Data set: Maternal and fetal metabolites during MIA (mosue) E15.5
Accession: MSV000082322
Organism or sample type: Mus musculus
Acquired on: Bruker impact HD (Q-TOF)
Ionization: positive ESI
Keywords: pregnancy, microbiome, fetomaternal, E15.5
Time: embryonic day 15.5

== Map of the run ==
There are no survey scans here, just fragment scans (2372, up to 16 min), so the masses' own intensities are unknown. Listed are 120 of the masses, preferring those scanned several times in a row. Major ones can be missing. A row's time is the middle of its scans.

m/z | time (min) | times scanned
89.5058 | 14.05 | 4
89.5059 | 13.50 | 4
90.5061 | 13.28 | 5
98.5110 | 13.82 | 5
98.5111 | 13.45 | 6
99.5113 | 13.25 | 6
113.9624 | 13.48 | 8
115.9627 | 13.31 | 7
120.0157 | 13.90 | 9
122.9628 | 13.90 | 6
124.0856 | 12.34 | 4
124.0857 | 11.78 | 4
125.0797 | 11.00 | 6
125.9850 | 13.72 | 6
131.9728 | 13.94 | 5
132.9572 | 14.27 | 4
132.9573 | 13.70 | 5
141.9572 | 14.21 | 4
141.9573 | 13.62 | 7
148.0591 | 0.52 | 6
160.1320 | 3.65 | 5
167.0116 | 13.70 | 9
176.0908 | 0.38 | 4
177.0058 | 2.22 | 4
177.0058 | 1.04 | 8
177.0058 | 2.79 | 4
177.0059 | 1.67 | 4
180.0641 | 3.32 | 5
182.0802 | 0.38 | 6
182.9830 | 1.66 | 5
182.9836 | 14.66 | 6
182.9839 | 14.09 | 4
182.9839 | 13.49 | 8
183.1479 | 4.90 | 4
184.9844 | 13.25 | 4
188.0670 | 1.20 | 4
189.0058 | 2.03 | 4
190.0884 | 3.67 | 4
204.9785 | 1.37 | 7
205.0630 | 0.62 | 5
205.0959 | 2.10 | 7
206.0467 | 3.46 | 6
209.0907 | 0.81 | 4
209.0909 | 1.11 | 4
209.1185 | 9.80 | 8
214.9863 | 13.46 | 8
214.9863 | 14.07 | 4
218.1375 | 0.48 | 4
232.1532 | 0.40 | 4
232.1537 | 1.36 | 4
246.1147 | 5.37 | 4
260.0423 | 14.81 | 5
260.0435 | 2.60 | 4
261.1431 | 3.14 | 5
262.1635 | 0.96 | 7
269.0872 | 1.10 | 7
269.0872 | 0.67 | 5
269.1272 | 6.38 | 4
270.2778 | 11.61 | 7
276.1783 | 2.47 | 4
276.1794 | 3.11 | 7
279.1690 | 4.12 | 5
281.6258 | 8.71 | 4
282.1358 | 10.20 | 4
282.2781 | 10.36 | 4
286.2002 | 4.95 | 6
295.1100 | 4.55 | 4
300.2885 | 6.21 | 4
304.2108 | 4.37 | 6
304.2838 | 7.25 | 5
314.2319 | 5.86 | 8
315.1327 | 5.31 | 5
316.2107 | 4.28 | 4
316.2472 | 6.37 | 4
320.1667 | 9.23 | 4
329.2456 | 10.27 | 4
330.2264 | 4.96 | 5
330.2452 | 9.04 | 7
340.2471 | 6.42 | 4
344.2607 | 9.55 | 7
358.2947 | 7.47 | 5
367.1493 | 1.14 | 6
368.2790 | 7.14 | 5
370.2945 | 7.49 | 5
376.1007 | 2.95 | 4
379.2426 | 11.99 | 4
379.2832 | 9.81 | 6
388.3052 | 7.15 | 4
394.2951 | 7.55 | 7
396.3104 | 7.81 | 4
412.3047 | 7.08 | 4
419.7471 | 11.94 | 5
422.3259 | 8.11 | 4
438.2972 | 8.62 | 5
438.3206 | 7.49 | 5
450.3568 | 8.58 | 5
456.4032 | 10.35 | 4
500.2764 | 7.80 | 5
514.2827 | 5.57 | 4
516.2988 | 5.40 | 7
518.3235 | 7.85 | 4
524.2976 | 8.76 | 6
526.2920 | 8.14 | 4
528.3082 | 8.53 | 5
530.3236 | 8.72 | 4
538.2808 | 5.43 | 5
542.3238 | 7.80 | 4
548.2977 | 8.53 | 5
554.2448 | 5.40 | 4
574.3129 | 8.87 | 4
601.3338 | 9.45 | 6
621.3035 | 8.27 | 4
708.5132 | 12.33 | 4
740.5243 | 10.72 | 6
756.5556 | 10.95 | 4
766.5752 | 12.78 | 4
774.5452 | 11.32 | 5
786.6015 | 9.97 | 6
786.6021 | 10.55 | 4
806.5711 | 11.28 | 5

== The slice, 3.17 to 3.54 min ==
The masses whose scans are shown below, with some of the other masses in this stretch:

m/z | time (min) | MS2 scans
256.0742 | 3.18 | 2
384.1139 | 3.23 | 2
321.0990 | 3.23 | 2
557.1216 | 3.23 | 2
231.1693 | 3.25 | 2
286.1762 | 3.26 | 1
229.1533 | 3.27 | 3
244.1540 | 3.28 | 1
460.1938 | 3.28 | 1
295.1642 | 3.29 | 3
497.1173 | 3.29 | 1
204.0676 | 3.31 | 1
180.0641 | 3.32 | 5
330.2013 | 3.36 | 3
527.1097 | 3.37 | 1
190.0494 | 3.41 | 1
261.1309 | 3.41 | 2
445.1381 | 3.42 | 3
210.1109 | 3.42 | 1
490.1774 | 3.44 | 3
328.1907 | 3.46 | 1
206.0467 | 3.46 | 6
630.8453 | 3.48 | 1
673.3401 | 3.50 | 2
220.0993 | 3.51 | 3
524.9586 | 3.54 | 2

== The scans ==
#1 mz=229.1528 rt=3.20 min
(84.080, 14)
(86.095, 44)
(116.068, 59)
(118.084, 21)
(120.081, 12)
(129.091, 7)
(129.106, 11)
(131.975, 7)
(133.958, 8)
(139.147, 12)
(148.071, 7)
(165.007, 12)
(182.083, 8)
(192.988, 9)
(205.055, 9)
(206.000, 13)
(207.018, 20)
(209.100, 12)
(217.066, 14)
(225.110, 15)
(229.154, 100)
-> Tentative composition C11H21N2O3+. A better scan would help confirm this.

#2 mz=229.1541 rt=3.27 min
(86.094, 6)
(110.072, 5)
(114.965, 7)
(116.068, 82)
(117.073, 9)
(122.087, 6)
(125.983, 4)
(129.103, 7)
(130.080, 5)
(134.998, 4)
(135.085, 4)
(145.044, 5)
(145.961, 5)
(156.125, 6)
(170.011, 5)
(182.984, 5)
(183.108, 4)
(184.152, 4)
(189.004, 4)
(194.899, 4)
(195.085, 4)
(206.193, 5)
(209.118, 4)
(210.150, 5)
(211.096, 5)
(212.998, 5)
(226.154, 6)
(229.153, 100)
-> Likely formula C11H20N2O3 ([M+H]+, ion C11H21N2O3+).

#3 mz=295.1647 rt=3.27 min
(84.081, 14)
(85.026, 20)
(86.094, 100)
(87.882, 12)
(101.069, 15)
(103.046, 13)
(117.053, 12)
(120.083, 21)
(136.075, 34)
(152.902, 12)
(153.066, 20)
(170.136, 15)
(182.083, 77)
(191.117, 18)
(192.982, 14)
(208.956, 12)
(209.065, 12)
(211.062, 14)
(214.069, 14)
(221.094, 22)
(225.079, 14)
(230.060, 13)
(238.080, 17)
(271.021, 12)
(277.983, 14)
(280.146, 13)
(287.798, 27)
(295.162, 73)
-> Tentative composition C15H23N2O4+. Some main peaks are unassigned, so the spectrum may be mixed.

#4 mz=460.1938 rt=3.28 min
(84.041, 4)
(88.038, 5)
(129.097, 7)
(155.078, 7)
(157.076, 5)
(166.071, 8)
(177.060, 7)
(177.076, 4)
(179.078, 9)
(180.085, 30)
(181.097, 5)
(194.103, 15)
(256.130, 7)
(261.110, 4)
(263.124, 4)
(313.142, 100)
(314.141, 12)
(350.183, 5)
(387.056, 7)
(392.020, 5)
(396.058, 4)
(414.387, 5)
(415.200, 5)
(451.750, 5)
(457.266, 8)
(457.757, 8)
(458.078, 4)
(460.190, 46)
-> [M+H]+ of C20H25N7O6; best candidate, uncertain: 5-methyltetrahydrofolic acid, CN1c2c(nc(N)[nH]c2=O)NCC1CNc1ccc(C(=O)NC(CCC(=O)O)C(=O)O)cc1. Likely class: Pteridines and derivatives.
Peak formulas, by exact mass:
- 177.060 C4H9N4O4+
- 177.076 C8H9N4O+
- 180.085 C6H14NO5+
- 181.097 C9H13N2O2+
- 194.103 C8H12N5O+
- 314.141 C12H20N5O5+
- 460.190 C20H26N7O6+ precursor
Candidates for C20H25N7O6 [M+H]+, with the chance of each:
- 5-methyltetrahydrofolic acid, CN1c2c(nc(N)[nH]c2=O)NCC1CNc1ccc(C(=O)NC(CCC(=O)O)C(=O)O)cc1 (58%)
- Nc1nc2c(c(=O)[nH]1)NC(CCNc1ccc(C(=O)NC(CCC(=O)O)C(=O)O)cc1)CN2 (13%)
- CN1c2nc(N)[nH]c(=O)c2NCC1CNc1ccc(C(=O)NC(CCC(=O)O)C(=O)O)cc1 (6%)
- other (23%)

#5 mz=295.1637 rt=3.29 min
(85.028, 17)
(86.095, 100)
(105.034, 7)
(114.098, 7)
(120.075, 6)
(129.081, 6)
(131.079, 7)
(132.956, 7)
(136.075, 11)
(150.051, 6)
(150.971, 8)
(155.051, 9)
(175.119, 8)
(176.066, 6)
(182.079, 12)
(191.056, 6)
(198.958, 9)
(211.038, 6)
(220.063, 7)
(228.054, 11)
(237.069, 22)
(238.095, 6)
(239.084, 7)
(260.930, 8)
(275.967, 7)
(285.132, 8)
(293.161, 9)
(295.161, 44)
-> [M+H]+ of C15H22N2O4; a weak lead is Ile-Tyr, CCC(C)C(N)C(=O)NC(Cc1ccc(O)cc1)C(=O)O or something close to it.
Peak formulas, by exact mass:
- 85.028 C4H5O2+
- 86.095 C5H12N+
- 136.075 C8H10NO+
- 182.079 C9H12NO3+
- 295.161 C15H23N2O4+ precursor

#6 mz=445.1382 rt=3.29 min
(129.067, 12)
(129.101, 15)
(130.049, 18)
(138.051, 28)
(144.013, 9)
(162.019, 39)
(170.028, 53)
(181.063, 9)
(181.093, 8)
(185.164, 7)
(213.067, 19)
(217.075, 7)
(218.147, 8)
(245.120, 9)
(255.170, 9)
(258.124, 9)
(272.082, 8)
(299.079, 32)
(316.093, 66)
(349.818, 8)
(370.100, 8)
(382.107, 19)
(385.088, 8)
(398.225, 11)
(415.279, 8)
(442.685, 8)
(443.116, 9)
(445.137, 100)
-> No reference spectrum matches. No formula scored well. Neutral losses: C5H7NO3 to 316.093, C6H10O4 to 299.079. Low-mass fragments fit 130.049 C5H8NO3+.

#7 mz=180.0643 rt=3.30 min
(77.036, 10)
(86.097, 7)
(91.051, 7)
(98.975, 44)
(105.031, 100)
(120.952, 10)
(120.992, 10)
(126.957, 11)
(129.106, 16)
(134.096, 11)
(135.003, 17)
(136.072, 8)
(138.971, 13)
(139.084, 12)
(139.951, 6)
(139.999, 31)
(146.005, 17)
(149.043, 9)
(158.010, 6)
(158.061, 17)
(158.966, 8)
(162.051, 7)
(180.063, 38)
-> Tentative composition C9H10NO3+. Some main peaks are unassigned, so the spectrum may be mixed.

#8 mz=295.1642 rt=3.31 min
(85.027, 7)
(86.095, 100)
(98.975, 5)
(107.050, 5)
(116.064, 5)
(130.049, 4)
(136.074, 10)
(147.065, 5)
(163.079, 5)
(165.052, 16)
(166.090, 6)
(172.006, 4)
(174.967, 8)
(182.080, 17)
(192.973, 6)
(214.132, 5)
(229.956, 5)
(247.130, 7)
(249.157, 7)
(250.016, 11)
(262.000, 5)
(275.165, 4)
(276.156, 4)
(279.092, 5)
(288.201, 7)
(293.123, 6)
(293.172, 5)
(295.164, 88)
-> [M+H]+ of C15H22N2O4; a weak lead is Ile-Tyr, CCC(C)C(N)C(=O)NC(Cc1ccc(O)cc1)C(=O)O or something close to it. Likely class: Carboxylic acids and derivatives.
Peak formulas, by exact mass:
- 85.027 C4H5O2+
- 86.095 C5H12N+
- 130.049 C5H8NO3+
- 136.074 C8H10NO+
- 147.065 C6H11O4+
- 165.052 C9H9O3+
- 182.080 C9H12NO3+
- 249.157 C14H21N2O2+
- 295.164 C15H23N2O4+ precursor

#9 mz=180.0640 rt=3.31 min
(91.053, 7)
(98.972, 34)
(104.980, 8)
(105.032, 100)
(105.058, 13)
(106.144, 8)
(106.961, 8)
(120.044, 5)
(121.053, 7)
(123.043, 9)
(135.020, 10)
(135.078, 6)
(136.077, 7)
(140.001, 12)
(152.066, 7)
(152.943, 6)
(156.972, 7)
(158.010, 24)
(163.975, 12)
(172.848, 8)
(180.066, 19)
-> Tentative composition C9H10NO3+. A better scan would help confirm this.
Peak formulas, by exact mass:
- 91.053 C7H7+
- 105.032 C7H5O+
- 120.044 C7H6NO+
- 123.043 C7H7O2+
Candidates for C9H9NO3 [M+H]+, with the chance of each:
- Hippuric acid, O=C(O)CNC(=O)c1ccccc1 (22%)
- other (78%)

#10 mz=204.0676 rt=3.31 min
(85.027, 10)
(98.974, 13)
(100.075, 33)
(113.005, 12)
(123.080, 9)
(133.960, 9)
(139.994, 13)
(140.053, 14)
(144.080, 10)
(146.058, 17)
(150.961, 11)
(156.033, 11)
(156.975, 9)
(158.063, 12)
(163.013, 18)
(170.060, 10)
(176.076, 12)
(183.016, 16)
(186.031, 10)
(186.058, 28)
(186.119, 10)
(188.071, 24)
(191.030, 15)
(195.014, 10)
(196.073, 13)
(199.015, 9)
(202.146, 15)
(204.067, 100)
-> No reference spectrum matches. No formula scored well. Neutral losses: C3H9NO2 to 113.005.

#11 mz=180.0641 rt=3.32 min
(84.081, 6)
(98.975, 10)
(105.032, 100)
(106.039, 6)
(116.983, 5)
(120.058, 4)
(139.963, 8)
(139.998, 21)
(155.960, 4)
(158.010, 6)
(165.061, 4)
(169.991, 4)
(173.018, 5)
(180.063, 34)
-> Tentative composition C9H10NO3+.
Peak formulas, by exact mass:
- 105.032 C7H5O+
- 180.063 C9H10NO3+ precursor

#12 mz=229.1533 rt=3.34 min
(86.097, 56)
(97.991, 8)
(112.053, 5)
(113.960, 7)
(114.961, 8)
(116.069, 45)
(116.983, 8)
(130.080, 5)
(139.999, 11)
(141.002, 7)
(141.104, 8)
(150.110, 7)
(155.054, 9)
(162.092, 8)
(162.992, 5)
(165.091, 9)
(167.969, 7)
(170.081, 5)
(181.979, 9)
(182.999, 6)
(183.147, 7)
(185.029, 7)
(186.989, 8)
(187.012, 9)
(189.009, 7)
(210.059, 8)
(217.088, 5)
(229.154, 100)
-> Tentative composition C11H21N2O3+.

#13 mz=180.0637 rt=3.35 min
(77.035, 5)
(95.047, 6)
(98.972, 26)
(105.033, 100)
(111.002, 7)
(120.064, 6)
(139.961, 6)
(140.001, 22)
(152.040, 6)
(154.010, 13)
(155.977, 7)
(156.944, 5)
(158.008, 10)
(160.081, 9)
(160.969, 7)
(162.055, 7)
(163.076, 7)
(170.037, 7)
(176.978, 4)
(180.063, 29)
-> Tentative composition C9H10NO3+. A better scan would help confirm this.
Peak formulas, by exact mass:
- 105.033 C7H5O+
- 162.055 C9H8NO2+
- 180.063 C9H10NO3+ precursor

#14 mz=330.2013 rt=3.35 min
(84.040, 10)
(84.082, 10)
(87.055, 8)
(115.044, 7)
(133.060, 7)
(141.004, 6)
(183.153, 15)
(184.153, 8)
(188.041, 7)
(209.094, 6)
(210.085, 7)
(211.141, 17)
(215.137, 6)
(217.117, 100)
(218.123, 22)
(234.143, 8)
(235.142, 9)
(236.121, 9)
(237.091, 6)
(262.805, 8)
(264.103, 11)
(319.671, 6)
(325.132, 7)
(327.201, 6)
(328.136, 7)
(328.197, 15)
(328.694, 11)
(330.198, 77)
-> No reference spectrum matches. No formula scored well. Low-mass fragments fit 87.055 C3H7N2O+.

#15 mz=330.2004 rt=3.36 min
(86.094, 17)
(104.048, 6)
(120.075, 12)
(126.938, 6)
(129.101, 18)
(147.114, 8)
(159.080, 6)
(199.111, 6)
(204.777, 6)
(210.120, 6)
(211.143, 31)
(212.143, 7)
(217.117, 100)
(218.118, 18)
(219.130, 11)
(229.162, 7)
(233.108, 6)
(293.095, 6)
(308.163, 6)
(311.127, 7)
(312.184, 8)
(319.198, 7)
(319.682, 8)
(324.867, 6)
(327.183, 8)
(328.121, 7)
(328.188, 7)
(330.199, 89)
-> Tentative composition C15H28N3O5+.
Peak formulas, by exact mass:
- 104.048 C7H6N+
- 120.075 C3H10N3O2+
- 129.101 C6H13N2O+
- 159.080 C11H11O+
- 199.111 C14H15O+
- 211.143 C11H19N2O2+
- 217.117 C9H17N2O4+
- 218.118 C13H16NO2+
- 330.199 C15H28N3O5+ precursor
Candidates for C15H27N3O5 [M+H]+, with the chance of each:
- Ile-Pro-Thr, CCC(C)C(N)C(=O)N1CCCC1C(=O)NC(C(=O)O)C(C)O (38%)
- Leu-Pro-Thr, CC(C)CC(N)C(=O)N1CCCC1C(=O)NC(C(=O)O)C(C)O (7%)
- other (55%)

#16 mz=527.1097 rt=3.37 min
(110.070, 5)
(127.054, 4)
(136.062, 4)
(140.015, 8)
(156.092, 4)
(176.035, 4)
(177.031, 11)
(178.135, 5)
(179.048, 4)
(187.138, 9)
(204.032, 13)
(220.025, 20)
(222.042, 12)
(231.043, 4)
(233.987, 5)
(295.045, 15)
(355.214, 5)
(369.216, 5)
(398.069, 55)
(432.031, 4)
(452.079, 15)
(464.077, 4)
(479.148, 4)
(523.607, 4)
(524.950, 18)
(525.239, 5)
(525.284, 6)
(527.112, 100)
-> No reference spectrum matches. No formula scored well. Neutral losses: C2H5NO2 to 452.079. Low-mass fragments fit 127.054 C10H7+.

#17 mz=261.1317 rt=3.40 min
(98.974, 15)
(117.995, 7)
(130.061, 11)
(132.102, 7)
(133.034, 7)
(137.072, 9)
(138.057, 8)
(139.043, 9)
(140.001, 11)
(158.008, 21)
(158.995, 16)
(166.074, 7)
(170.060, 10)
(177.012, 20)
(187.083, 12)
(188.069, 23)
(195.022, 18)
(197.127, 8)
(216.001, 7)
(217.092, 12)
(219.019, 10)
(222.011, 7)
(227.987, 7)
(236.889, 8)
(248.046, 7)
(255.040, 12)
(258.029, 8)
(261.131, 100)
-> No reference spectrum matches. No formula scored well. Low-mass fragments fit 132.102 C6H14NO2+.

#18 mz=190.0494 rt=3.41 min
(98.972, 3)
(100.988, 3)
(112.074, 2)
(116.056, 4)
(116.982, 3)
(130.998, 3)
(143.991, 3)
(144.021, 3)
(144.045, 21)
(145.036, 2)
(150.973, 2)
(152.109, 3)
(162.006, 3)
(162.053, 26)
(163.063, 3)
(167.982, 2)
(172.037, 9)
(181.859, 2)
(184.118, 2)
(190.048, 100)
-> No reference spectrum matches. No formula scored well. Neutral losses: H2O to 172.037, CO to 162.053.

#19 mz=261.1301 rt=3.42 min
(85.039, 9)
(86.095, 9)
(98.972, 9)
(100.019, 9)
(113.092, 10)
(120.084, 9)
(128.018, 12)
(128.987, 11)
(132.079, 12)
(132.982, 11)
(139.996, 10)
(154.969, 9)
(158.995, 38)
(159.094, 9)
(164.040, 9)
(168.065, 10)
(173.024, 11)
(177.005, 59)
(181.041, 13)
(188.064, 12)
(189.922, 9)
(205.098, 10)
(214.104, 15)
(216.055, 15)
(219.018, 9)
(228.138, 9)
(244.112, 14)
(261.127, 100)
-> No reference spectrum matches. No formula scored well. Low-mass fragments fit 86.095 C5H12N+, 85.039 C3H5N2O+. Often a marker: 86.095 (leucine or isoleucine immonium); isomers are possible.

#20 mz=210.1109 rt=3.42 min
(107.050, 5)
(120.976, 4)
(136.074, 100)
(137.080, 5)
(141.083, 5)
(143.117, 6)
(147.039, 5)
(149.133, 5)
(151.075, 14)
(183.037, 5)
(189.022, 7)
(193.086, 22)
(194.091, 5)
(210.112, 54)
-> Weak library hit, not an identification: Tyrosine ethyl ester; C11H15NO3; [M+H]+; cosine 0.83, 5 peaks. Formula candidates: C11H16NO3+, score 0.62. Top candidate: [M+H]+ of C11H15NO3. If C11H16NO3+: assigned product ions: 151.075 C9H11O2+, 136.074 C8H10NO+.

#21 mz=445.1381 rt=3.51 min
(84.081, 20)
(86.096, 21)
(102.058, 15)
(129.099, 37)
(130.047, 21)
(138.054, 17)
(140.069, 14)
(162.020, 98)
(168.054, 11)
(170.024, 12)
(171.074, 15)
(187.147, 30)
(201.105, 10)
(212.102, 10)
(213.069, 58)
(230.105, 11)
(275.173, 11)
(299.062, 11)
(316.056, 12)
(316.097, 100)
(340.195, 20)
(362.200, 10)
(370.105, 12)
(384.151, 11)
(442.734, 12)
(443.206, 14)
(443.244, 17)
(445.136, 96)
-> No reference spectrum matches. No formula scored well. Neutral losses: C2H5NO2 to 370.105. Low-mass fragments fit 86.096 C5H12N+, 84.081 C5H10N+. Often a marker: 86.096 (leucine or isoleucine immonium), 84.081 (lysine or pipecolate immonium); isomers are possible.

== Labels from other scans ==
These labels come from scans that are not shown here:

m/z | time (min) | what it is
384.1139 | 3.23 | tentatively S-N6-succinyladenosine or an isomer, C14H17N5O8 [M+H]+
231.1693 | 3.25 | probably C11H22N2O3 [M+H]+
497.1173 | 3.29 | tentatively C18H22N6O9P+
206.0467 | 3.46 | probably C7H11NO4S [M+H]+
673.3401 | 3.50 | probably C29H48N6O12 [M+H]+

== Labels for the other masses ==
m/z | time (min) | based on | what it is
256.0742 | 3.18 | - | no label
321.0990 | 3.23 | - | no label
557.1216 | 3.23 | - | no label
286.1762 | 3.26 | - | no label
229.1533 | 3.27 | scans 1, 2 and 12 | probably C11H20N2O3 [M+H]+
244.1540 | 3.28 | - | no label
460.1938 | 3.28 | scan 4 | tentatively 5-methyltetrahydrofolic acid, C20H25N7O6 [M+H]+
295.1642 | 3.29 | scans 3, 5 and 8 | tentatively Ile-Tyr or an isomer, C15H22N2O4 [M+H]+
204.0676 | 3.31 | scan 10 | no label
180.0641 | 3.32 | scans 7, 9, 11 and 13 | tentatively C9H10NO3+ (the spectrum may be mixed)
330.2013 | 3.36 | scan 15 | tentatively C15H28N3O5+
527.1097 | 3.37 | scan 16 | no label
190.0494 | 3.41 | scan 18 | no label
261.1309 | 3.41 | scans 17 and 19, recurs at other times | no label (perhaps background, or a peak's tail)
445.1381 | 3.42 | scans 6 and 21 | no label
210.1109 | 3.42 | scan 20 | no label
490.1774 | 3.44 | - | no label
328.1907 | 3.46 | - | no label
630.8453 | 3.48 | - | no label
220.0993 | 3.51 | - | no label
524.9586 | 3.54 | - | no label